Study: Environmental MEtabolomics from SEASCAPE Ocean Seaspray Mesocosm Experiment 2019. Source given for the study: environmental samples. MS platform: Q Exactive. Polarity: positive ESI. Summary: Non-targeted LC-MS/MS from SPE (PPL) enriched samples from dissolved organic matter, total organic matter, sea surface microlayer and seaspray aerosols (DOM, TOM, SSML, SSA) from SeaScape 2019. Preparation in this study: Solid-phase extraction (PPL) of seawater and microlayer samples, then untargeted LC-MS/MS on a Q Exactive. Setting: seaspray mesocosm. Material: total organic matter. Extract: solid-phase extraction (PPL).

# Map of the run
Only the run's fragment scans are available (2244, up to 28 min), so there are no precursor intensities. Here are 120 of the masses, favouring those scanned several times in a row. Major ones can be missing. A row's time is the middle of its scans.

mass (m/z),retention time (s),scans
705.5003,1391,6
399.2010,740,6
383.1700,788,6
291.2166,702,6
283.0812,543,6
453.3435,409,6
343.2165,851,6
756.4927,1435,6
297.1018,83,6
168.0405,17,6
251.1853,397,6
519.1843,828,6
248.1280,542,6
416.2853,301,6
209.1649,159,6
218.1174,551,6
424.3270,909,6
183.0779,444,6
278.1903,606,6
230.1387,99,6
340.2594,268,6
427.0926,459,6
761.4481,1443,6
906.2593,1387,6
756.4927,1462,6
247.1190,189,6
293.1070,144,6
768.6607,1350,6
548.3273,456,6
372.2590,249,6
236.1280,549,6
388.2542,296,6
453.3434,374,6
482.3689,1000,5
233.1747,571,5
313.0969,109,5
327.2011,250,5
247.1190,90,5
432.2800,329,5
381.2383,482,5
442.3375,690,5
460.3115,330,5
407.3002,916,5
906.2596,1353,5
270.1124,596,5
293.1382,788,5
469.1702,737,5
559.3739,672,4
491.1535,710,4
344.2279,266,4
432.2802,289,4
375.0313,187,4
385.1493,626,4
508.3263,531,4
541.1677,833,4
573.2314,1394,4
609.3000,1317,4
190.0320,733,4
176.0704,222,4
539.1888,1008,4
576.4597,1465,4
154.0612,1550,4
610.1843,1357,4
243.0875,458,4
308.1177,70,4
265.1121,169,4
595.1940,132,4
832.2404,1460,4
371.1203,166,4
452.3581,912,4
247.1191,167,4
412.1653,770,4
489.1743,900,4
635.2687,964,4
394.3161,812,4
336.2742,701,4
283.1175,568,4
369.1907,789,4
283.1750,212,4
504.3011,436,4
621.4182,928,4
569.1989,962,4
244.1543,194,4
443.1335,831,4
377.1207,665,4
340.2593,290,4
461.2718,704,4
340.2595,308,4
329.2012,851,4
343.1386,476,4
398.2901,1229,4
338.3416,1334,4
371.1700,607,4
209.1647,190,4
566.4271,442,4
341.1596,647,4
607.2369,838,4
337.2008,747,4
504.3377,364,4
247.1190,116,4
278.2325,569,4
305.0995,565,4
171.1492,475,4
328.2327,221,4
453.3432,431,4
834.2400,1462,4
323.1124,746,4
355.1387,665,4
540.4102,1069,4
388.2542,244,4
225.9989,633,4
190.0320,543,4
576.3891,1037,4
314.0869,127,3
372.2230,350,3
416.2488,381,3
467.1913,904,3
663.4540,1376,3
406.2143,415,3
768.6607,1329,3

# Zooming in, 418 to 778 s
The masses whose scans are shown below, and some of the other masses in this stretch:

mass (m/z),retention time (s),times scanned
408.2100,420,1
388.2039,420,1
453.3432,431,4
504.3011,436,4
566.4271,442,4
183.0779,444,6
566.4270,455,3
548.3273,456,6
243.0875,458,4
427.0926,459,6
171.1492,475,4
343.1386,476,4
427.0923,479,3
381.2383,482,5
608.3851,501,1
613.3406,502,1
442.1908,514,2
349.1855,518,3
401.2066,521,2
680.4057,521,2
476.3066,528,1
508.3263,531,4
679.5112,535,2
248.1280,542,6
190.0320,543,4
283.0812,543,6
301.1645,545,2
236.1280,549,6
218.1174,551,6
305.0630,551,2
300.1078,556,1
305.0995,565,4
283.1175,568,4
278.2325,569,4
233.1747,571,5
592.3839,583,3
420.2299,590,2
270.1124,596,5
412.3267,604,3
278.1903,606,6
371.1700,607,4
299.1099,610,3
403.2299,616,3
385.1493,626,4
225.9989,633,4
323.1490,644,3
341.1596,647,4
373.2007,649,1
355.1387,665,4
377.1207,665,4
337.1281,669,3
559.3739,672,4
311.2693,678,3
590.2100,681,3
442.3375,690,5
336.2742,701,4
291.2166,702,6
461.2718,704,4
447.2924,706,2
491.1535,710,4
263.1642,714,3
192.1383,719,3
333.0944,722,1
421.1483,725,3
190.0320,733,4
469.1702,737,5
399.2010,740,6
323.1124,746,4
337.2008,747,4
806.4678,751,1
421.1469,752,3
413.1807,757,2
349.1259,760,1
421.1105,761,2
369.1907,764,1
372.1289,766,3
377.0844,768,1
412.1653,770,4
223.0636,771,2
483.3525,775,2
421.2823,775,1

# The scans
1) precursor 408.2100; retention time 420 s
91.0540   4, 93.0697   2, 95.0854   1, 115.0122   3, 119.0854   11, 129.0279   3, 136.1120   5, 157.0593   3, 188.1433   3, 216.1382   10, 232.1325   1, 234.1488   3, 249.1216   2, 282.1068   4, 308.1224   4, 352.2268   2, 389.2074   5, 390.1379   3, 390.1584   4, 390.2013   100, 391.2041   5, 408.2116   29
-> Low-mass fragments fit 136.1120 C9H14N+, 119.0854 C9H11+.

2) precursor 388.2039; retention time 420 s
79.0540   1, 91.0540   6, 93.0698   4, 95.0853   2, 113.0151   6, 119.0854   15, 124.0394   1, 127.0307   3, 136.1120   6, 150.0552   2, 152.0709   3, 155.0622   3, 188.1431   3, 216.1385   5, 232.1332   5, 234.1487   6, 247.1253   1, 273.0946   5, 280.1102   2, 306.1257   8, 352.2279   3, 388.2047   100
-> Best ion formula, uncertain: C23H31ClNO2+.
Annotated peaks:
- m/z 388.2047 C23H31ClNO2+ (precursor)
- m/z 352.2279 C23H30NO2+ (loss of HCl)
- m/z 306.1257 C17H21ClNO2+ (loss of C6H10)
- m/z 280.1102 C15H19ClNO2+
- m/z 247.1253 C16H20Cl+
- m/z 234.1487 C14H20NO2+
- m/z 232.1332 C14H18NO2+
- m/z 216.1385 C14H18NO+
- m/z 188.1431 C13H18N+
- m/z 155.0622 C9H12Cl+
- m/z 152.0709 C8H10NO2+
- m/z 150.0552 C8H8NO2+
- m/z 136.1120 C9H14N+
- m/z 127.0307 C7H8Cl+
- m/z 124.0394 C6H6NO2+
- m/z 119.0854 C9H11+
- m/z 113.0151 C6H6Cl+
- m/z 95.0853 C7H11+
- m/z 93.0698 C7H9+
- m/z 91.0540 C7H7+
- m/z 79.0540 C6H7+

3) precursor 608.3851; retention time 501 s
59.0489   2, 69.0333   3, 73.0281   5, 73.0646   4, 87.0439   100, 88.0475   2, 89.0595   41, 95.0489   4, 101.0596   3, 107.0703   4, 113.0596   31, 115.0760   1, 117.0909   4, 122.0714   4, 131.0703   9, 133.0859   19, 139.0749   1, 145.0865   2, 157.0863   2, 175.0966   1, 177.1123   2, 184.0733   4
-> Likely HO-PEG13-OH, OCCOCCOCCOCCOCCOCCOCCOCCOCCOCCOCCOCCOCCO (C26H54O14, [M+NH4]+).
Annotated peaks:
- m/z 133.0859 C6H13O3+ from *CCOCCOCCO
- m/z 131.0703 C6H11O3+
- m/z 113.0596 C6H9O2+
- m/z 89.0595 C4H9O2+ from *CCOCCO
- m/z 87.0439 C4H7O2+
- m/z 73.0281 C3H5O2+
Chance of each structure for C26H54O14 [M+NH4]+:
- HO-PEG13-OH, OCCOCCOCCOCCOCCOCCOCCOCCOCCOCCOCCOCCOCCO, p=0.78
- none of these, p=0.22

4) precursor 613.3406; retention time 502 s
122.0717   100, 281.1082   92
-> Comes out with scan 3, and together they fit one molecule, C26H54O14, as [M+NH4]+ there and [M+Na]+ here. Likely HO-PEG13-OH, OCCOCCOCCOCCOCCOCCOCCOCCOCCOCCOCCOCCOCCO (C26H54O14, [M+Na]+). This ion alone may not settle the call.
Annotated peaks:
- m/z 122.0717 C8H10O+•

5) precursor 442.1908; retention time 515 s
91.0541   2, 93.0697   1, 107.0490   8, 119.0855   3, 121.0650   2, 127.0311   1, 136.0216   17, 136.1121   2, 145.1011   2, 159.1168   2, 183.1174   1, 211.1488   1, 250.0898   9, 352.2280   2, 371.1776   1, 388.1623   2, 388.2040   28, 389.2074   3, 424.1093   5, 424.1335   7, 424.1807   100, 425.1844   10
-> Neutral losses: H2O to 424.1807. Low-mass fragments fit 107.0490 C7H7O+.

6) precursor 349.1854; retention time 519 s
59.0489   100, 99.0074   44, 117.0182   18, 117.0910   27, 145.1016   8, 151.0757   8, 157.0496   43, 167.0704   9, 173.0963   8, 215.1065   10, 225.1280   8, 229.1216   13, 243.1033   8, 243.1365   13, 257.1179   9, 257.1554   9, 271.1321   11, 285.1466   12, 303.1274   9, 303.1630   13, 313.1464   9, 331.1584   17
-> Likely formula C16H28O8 ([M+H]+, ion C16H29O8+).
Annotated peaks:
- m/z 229.1216 C15H17O2+
- m/z 215.1065 C14H15O2+
- m/z 173.0963 C12H13O+
- m/z 167.0704 C9H11O3+
- m/z 157.0496 C7H9O4+
- m/z 151.0757 C9H11O2+
- m/z 145.1016 C11H13+
- m/z 117.0910 C6H13O2+
- m/z 117.0182 C4H5O4+
- m/z 99.0074 C4H3O3+
- m/z 59.0489 C3H7O+

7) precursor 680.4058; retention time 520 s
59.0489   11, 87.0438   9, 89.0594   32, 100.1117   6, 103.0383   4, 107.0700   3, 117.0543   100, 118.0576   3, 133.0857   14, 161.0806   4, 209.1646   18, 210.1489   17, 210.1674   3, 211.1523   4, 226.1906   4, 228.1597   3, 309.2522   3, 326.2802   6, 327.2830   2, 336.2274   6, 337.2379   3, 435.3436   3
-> [M+NH4]+ of C29H58O16; a weak lead is COC(=O)COCCOCCOCCOCCOCCOCCOCCOCCOCCOCCOCCOCCOCCO or something close to it.
Annotated peaks:
- m/z 210.1489 C12H20NO2+
- m/z 161.0806 C7H13O4+
- m/z 133.0857 C6H13O3+
- m/z 117.0543 C5H9O3+
- m/z 103.0383 C4H7O3+
- m/z 89.0594 C4H9O2+
- m/z 87.0438 C4H7O2+
- m/z 59.0489 C3H7O+
Chance of each structure for C29H58O16 [M+NH4]+:
- COC(=O)COCCOCCOCCOCCOCCOCCOCCOCCOCCOCCOCCOCCOCCO, p=0.35
- none of these, p=0.65

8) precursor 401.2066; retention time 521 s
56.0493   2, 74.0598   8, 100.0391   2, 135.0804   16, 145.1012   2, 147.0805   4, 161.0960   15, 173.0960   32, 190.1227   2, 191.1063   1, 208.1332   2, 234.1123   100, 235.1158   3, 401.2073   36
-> Likely formula C22H28N2O5 ([M+H]+, ion C22H29N2O5+).
Annotated peaks:
- m/z 401.2073 C22H29N2O5+ (precursor)
- m/z 234.1123 C13H16NO3+
- m/z 173.0960 C12H13O+
- m/z 161.0960 C11H13O+
- m/z 135.0804 C9H11O+
- m/z 74.0598 C3H8NO+
Chance of each structure for C22H28N2O5 [M+H]+:
- CC(Cc1ccc(OCC2CNC(=O)O2)cc1)NCC(O)COc1ccccc1 (in silico), p=0.20
- none of these, p=0.80

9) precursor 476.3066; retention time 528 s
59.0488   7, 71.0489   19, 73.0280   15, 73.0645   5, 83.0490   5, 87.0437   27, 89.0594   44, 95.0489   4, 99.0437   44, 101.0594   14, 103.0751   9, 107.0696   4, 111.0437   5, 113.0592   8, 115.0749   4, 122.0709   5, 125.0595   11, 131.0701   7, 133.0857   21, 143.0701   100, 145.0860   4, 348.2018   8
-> Likely formula C20H42O11 ([M+NH4]+, ion C20H46NO11+).
Annotated peaks:
- m/z 145.0860 C7H13O3+
- m/z 143.0701 C7H11O3+
- m/z 133.0857 C6H13O3+
- m/z 131.0701 C6H11O3+
- m/z 125.0595 C7H9O2+
- m/z 115.0749 C6H11O2+
- m/z 113.0592 C6H9O2+
- m/z 111.0437 C6H7O2+
- m/z 103.0751 C5H11O2+
- m/z 101.0594 C5H9O2+
- m/z 99.0437 C5H7O2+
- m/z 95.0489 C6H7O+
- m/z 89.0594 C4H9O2+
- m/z 87.0437 C4H7O2+
- m/z 83.0490 C5H7O+
- m/z 73.0645 C4H9O+
- m/z 73.0280 C3H5O2+
- m/z 71.0489 C4H7O+
- m/z 59.0488 C3H7O+
Chance of each structure for C20H42O11 [M+NH4]+:
- decaethylene glycol, OCCOCCOCCOCCOCCOCCOCCOCCOCCOCCO, p=0.12
- none of these, p=0.88

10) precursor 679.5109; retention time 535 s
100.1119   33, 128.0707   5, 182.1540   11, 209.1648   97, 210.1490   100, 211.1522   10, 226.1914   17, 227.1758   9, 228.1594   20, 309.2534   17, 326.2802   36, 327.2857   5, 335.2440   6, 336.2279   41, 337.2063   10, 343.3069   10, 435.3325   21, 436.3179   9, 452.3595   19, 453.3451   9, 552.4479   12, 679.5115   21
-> [M+H]+ of C36H66N6O6; a weak lead is O=C1CCCCC(=O)NCCCCCCNC(=O)CCCCC(=O)NCCCCCCNC(=O)CCCCC(=O)NCCCCCCN1 or something close to it. Likely class: Lactams.
Annotated peaks:
- m/z 679.5115 C36H67N6O6+ (precursor)
- m/z 552.4479 C30H58N5O4+
- m/z 452.3595 C24H46N5O3+
- m/z 435.3325 C24H43N4O3+
- m/z 343.3069 C18H39N4O2+
- m/z 336.2279 C18H30N3O3+
- m/z 335.2440 C18H31N4O2+
- m/z 326.2802 C18H36N3O2+
- m/z 309.2534 C18H33N2O2+
- m/z 228.1594 C12H22NO3+
- m/z 227.1758 C12H23N2O2+
- m/z 226.1914 C12H24N3O+
- m/z 210.1490 C12H20NO2+
- m/z 209.1648 C12H21N2O+
- m/z 182.1540 C11H20NO+
- m/z 128.0707 C6H10NO2+
- m/z 100.1119 C6H14N+
Chance of each structure for C36H66N6O6 [M+H]+:
- O=C1CCCCC(=O)NCCCCCCNC(=O)CCCCC(=O)NCCCCCCNC(=O)CCCCC(=O)NCCCCCCN1, p=0.35
- none of these, p=0.65

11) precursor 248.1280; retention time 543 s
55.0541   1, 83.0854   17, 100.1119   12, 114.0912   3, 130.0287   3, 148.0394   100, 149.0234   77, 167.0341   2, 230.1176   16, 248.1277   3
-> Likely 2-(cyclohexylcarbamoyl)benzoic acid, O=C(O)c1ccccc1C(=O)NC1CCCCC1 (C14H17NO3, [M+H]+). Likely class: Benzene and substituted derivatives.
Annotated peaks:
- m/z 248.1277 C14H18NO3+ (precursor)
- m/z 230.1176 C14H16NO2+ (loss of H2O)
- m/z 149.0234 C8H5O3+ from *C(=O)c1ccccc1C(=O)O
- m/z 148.0394 C8H6NO2+
- m/z 100.1119 C6H14N+ from *NC1CCCCC1
- m/z 83.0854 C6H11+ from *C1CCCCC1
Chance of each structure for C14H17NO3 [M+H]+:
- 2-(cyclohexylcarbamoyl)benzoic acid, O=C(O)c1ccccc1C(=O)NC1CCCCC1, p=0.76
- none of these, p=0.24

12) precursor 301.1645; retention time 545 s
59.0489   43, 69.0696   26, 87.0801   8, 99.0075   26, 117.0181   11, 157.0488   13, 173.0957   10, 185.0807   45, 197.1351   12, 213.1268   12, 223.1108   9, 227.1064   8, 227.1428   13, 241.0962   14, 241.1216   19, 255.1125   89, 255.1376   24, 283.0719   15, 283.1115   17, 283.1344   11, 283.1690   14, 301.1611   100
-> Low-mass fragments fit 117.0181 C4H5O4+, 99.0075 C4H3O3+, 87.0801 C5H11O+, 69.0696 C5H9+, 59.0489 C3H7O+.

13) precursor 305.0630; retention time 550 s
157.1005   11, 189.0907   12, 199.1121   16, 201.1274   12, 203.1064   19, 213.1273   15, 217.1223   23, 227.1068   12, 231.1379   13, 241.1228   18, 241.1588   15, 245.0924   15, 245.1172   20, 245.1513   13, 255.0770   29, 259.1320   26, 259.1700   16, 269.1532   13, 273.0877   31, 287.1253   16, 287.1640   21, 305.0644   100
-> Best ion formula, uncertain: C13H14NaO7+. This ion alone may not settle the call.

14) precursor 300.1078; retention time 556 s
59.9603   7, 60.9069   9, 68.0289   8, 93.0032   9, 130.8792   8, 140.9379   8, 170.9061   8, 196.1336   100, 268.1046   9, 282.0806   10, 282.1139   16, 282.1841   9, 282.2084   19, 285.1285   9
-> Ion formula C13H18NO7+; adduct and structure open. A better scan would help confirm this.

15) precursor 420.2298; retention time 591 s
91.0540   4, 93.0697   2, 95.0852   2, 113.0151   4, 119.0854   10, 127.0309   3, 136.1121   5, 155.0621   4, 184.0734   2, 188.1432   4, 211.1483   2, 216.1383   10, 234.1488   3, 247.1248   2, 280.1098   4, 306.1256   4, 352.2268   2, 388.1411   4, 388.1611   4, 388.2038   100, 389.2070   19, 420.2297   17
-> Formula candidates: C23H35NO4P+ 0.12. Neutral losses: CH4O to 388.2038. Low-mass fragments fit 136.1121 C9H14N+, 119.0854 C9H11+.

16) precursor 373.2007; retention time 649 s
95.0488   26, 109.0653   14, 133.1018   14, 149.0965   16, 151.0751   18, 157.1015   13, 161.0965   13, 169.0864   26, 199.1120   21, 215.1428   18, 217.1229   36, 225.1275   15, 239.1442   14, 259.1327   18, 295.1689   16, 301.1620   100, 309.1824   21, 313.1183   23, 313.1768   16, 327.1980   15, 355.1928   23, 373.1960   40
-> Likely formula C22H28O5 ([M+H]+, ion C22H29O5+).
Annotated peaks:
- m/z 295.1689 C20H23O2+ (loss of C2H6O3)
- m/z 259.1327 C16H19O3+
- m/z 225.1275 C16H17O+
- m/z 217.1229 C14H17O2+
- m/z 215.1428 C15H19O+
- m/z 199.1120 C14H15O+
- m/z 169.0864 C9H13O3+
- m/z 161.0965 C11H13O+
- m/z 157.1015 C12H13+
- m/z 151.0751 C9H11O2+
- m/z 149.0965 C10H13O+
- m/z 133.1018 C10H13+
- m/z 109.0653 C7H9O+
- m/z 95.0488 C6H7O+
Chance of each structure for C22H28O5 [M+H]+:
- meprednisone, CC1CC2C3CCC4=CC(=O)C=CC4(C)C3C(=O)CC2(C)C1(O)C(=O)CO, p=0.34
- C=CCC12C=C(OC)C(C)(O)C(C1=O)C(c1ccc(OC)c(OC)c1)C2C, p=0.07
- none of these, p=0.59

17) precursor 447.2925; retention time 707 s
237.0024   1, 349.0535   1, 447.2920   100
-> Ion formula C21H44NaO8+; adduct and structure open. This ion alone may not settle the call.

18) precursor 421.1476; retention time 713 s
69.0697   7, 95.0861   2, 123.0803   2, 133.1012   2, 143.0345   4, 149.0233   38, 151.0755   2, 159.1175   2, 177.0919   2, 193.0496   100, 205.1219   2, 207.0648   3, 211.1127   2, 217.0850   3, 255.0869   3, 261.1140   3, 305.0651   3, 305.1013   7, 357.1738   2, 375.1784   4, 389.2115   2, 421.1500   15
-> Best ion formula, uncertain: C21H25O9+.
Annotated peaks:
- m/z 421.1500 C21H25O9+ (precursor)
- m/z 305.1013 C16H17O6+
- m/z 193.0496 C10H9O4+
- m/z 149.0233 C8H5O3+
- m/z 69.0697 C5H9+

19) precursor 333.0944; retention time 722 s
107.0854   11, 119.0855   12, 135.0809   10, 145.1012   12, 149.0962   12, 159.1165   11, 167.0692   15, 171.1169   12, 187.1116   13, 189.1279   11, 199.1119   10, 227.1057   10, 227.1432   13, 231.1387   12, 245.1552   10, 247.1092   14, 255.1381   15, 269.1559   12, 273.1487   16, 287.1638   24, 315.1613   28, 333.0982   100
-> Probably not a sample metabolite as such: calcium adduct ion, CaC15H21N2O2S+.

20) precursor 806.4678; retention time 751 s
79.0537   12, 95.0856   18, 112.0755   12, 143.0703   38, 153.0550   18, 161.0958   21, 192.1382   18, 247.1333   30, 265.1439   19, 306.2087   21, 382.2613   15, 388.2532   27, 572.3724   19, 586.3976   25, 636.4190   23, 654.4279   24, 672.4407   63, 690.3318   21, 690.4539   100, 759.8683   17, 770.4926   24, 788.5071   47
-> Neutral losses: HCl to 770.4926. Low-mass fragments fit 153.0550 C8H9O3+, 143.0703 C7H11O3+, 112.0755 C6H10NO+, 95.0856 C7H11+, 79.0537 C6H7+.

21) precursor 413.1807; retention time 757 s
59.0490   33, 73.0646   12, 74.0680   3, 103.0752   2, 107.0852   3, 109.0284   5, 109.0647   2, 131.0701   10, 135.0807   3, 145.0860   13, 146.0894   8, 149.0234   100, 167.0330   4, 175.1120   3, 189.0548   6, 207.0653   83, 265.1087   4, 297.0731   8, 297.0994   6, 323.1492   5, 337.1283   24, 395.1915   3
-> Likely formula C20H28O9 ([M+H]+, ion C20H29O9+). Likely class: Benzene and substituted derivatives.
Annotated peaks:
- m/z 337.1283 C17H21O7+ (loss of C3H8O2)
- m/z 323.1492 C17H23O6+ (loss of C3H6O3)
- m/z 207.0653 C11H11O4+
- m/z 189.0548 C11H9O3+
- m/z 149.0234 C8H5O3+
- m/z 145.0860 C7H13O3+
- m/z 131.0701 C6H11O3+
- m/z 109.0284 C6H5O2+
- m/z 73.0646 C4H9O+
- m/z 59.0490 C3H7O+

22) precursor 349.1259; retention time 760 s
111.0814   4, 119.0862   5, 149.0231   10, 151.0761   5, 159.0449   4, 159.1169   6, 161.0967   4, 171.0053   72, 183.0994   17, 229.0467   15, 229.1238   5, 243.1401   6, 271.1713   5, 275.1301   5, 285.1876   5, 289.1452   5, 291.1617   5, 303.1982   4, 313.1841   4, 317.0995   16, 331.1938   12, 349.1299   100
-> Neutral losses: CH4O to 317.0995. Low-mass fragments fit 159.1169 C12H15+.

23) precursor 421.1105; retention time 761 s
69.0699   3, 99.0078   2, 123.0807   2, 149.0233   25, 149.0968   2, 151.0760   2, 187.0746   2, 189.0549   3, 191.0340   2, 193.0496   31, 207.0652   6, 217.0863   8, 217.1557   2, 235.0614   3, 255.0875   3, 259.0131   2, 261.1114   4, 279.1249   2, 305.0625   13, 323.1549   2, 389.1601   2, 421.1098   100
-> Likely formula C18H22O10 ([M+Na]+, ion C18H22NaO10+). This ion alone may not settle the call.
Annotated peaks:
- m/z 421.1098 C18H22NaO10+ (precursor)
- m/z 305.0625 C13H14NaO7+
- m/z 261.1114 C15H17O4+
- m/z 217.0863 C13H13O3+
- m/z 207.0652 C11H11O4+
- m/z 193.0496 C10H9O4+
- m/z 191.0340 C10H7O4+
- m/z 189.0549 C11H9O3+
- m/z 187.0746 C12H11O2+
- m/z 151.0760 C9H11O2+
- m/z 149.0968 C10H13O+
- m/z 149.0233 C8H5O3+
- m/z 123.0807 C8H11O+
- m/z 99.0078 C4H3O3+
- m/z 69.0699 C5H9+

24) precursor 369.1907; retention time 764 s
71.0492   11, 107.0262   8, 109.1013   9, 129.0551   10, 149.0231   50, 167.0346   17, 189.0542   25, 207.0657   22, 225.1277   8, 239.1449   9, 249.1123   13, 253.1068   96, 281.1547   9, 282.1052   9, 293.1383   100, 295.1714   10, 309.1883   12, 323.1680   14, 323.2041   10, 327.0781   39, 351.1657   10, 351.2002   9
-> Likely formula C19H28O7 ([M+H]+, ion C19H29O7+).
Annotated peaks:
- m/z 293.1383 C16H21O5+ (loss of C3H8O2)
- m/z 253.1068 C13H17O5+
- m/z 249.1123 C14H17O4+
- m/z 225.1277 C16H17O+
- m/z 207.0657 C11H11O4+
- m/z 189.0542 C11H9O3+
- m/z 167.0346 C8H7O4+
- m/z 149.0231 C8H5O3+
- m/z 129.0551 C6H9O3+
- m/z 109.1013 C8H13+
- m/z 71.0492 C4H7O+

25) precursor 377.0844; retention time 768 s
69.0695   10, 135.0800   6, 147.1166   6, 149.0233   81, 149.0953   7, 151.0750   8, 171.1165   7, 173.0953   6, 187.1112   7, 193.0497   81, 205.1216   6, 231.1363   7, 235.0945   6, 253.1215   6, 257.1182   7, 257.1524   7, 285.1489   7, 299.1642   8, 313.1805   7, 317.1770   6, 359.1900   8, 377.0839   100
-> Best ion formula, uncertain: C16H18NaO9+.
Annotated peaks:
- m/z 377.0839 C16H18NaO9+ (precursor)
- m/z 205.1216 C13H17O2+
- m/z 193.0497 C10H9O4+
- m/z 187.1112 C13H15O+
- m/z 173.0953 C12H13O+
- m/z 171.1165 C13H15+
- m/z 151.0750 C9H11O2+
- m/z 149.0953 C10H13O+
- m/z 149.0233 C8H5O3+
- m/z 147.1166 C11H15+
- m/z 135.0800 C9H11O+
- m/z 69.0695 C5H9+
Chance of each structure for C16H18O9 [M+Na]+:
- Scopolin, COc1cc2ccc(=O)oc2cc1OC1OC(CO)C(O)C(O)C1O, p=0.21
- Undulatoside A, Cc1cc(=O)c2c(O)cc(OC3OC(CO)C(O)C(O)C3O)cc2o1, p=0.03
- none of these, p=0.76

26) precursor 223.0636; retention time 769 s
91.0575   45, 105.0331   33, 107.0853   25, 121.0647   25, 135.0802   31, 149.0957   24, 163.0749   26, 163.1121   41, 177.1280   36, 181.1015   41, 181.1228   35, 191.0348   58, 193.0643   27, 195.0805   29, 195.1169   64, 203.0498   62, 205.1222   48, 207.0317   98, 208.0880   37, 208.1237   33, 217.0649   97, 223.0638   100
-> Low-mass fragments fit 135.0802 C9H11O+, 121.0647 C8H9O+, 107.0853 C8H11+.

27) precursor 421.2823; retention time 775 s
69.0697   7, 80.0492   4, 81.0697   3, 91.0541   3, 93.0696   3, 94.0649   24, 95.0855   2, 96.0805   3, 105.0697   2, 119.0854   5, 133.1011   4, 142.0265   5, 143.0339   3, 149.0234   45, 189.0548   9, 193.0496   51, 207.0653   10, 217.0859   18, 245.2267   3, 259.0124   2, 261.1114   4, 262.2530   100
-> Likely formula C20H41N2O5P ([M+H]+, ion C20H42N2O5P+). Likely class: Organic phosphoric acids and derivatives.
Annotated peaks:
- m/z 262.2530 C18H32N+
- m/z 142.0265 C2H9NO4P+
- m/z 133.1011 C10H13+
- m/z 119.0854 C9H11+
- m/z 94.0649 C6H8N+
- m/z 69.0697 C5H9+
Chance of each structure for C20H41N2O5P [M+H]+:
- CCCCCCCCCC=CCCC=CC(O)C(N)COP(=O)(O)OCCN (in silico), p=0.16
- none of these, p=0.84

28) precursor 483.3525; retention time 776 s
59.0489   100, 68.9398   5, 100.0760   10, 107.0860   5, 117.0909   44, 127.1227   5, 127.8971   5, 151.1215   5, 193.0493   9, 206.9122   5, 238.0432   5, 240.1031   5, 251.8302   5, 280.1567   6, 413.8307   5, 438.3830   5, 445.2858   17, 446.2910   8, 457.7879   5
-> Likely PPG (8), CC(O)COC(C)COC(C)COC(C)COC(C)COC(C)COC(C)COC(C)CO (C24H50O9, [M+H]+). Likely class: Organooxygen compounds.
Annotated peaks:
- m/z 117.0909 C6H13O2+
- m/z 107.0860 C8H11+
- m/z 59.0489 C3H7O+
Chance of each structure for C24H50O9 [M+H]+:
- PPG (8), CC(O)COC(C)COC(C)COC(C)COC(C)COC(C)COC(C)COC(C)CO, p=0.81
- CC(O)COC(C)COC(C)COC(C)COCC(C)OCC(C)OCC(C)OCC(C)O, p=0.13
- none of these, p=0.06

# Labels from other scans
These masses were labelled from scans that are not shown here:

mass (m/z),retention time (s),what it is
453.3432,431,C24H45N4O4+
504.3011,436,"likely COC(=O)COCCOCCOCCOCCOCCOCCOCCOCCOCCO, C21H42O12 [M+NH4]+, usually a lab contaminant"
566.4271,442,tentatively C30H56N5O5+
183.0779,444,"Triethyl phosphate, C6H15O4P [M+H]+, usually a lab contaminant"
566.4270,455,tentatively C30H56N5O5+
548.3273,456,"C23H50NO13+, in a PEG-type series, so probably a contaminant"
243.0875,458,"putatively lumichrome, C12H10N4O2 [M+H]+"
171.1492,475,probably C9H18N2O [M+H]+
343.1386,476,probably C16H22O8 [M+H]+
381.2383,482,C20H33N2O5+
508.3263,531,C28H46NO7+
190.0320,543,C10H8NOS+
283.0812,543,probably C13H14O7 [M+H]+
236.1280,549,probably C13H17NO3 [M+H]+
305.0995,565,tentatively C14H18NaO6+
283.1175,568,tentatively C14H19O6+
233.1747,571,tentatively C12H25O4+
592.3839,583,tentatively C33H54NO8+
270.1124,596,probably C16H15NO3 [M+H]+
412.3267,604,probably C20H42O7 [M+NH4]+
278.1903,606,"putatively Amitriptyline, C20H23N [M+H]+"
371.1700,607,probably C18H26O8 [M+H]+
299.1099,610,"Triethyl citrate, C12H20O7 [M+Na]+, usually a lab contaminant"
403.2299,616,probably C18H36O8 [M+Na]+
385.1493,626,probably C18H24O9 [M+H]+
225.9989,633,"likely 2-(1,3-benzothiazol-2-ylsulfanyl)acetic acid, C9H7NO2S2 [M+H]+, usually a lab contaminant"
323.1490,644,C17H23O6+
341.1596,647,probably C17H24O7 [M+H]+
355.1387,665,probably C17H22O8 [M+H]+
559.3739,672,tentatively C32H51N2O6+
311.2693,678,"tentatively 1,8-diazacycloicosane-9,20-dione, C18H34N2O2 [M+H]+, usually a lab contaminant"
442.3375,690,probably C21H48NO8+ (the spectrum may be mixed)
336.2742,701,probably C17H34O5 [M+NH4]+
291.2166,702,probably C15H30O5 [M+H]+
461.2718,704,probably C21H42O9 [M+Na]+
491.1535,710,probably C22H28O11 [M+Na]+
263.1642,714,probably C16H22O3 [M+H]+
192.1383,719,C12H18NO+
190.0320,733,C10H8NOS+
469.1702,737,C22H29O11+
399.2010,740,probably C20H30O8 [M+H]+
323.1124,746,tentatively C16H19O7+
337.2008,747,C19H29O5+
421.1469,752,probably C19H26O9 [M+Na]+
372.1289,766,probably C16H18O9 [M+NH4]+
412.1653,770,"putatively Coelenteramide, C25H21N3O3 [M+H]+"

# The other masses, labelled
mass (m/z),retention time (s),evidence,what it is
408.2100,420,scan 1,unknown
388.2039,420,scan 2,tentatively C23H31ClNO2+
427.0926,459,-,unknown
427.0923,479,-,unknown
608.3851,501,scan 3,"likely HO-PEG13-OH, C26H54O14 [M+NH4]+, usually a lab contaminant"
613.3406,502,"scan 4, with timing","probably [M+Na]+ of the molecule that gives 608.3851 (likely HO-PEG13-OH), usually a lab contaminant"
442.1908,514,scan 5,unknown
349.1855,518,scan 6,probably C16H28O8 [M+H]+
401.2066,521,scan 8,probably C22H28N2O5 [M+H]+
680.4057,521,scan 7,"tentatively COC(=O)COCCOCCOCCOCCOCCOCCOCCOCCOCCOCCOCCOCCOCCO or an isomer, C29H58O16 [M+NH4]+, usually a lab contaminant"
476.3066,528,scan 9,probably C20H42O11 [M+NH4]+
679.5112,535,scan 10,"tentatively O=C1CCCCC(=O)NCCCCCCNC(=O)CCCCC(=O)NCCCCCCNC(=O)CCCCC(=O)NCCCCCCN1 or an isomer, C36H66N6O6 [M+H]+, usually a lab contaminant"
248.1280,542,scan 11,"likely 2-(cyclohexylcarbamoyl)benzoic acid, C14H17NO3 [M+H]+"
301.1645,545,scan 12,unknown
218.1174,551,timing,probably [M+H-H2O]+ of the molecule that gives 236.1280 (C13H17NO3)
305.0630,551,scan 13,tentatively C13H14NaO7+
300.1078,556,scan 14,probably C13H18NO7+
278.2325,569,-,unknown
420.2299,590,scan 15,unknown
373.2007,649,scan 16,probably C22H28O5 [M+H]+
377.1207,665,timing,probably [M+Na]+ of the molecule that gives 355.1387 (C17H22O8)
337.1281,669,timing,probably [M+H-H2O]+ of the molecule that gives 355.1387 (C17H22O8)
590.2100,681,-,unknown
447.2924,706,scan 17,probably C21H44NaO8+
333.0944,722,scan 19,probably a calcium adduct ion
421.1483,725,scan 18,tentatively C21H25O9+
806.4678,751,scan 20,unknown
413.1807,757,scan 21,probably C20H28O9 [M+H]+
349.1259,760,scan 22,unknown
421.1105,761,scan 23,probably C18H22O10 [M+Na]+
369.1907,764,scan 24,probably C19H28O7 [M+H]+
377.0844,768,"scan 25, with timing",probably [M+Na]+ of the molecule that gives 372.1289 (C16H18O9)
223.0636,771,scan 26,unknown
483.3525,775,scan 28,"likely PPG (8), C24H50O9 [M+H]+, usually a lab contaminant"
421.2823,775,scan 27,probably C20H41N2O5P [M+H]+

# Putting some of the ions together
- At 501 s, 2 masses probably come from one molecule, likely HO-PEG13-OH (C26H54O14), usually a lab contaminant: 608.3851 [M+NH4]+ and 613.3406 [M+Na]+.
- At 549 s, 2 masses probably come from one molecule, C13H17NO3: 236.1280 [M+H]+ and 218.1174 [M+H-H2O]+.
- At 665 s, 3 masses probably come from one molecule, C17H22O8: 355.1387 [M+H]+, 377.1207 [M+Na]+ and 337.1281 [M+H-H2O]+.
- At 766 s, 2 masses probably come from one molecule, C16H18O9: 372.1289 [M+NH4]+ and 377.0844 [M+Na]+.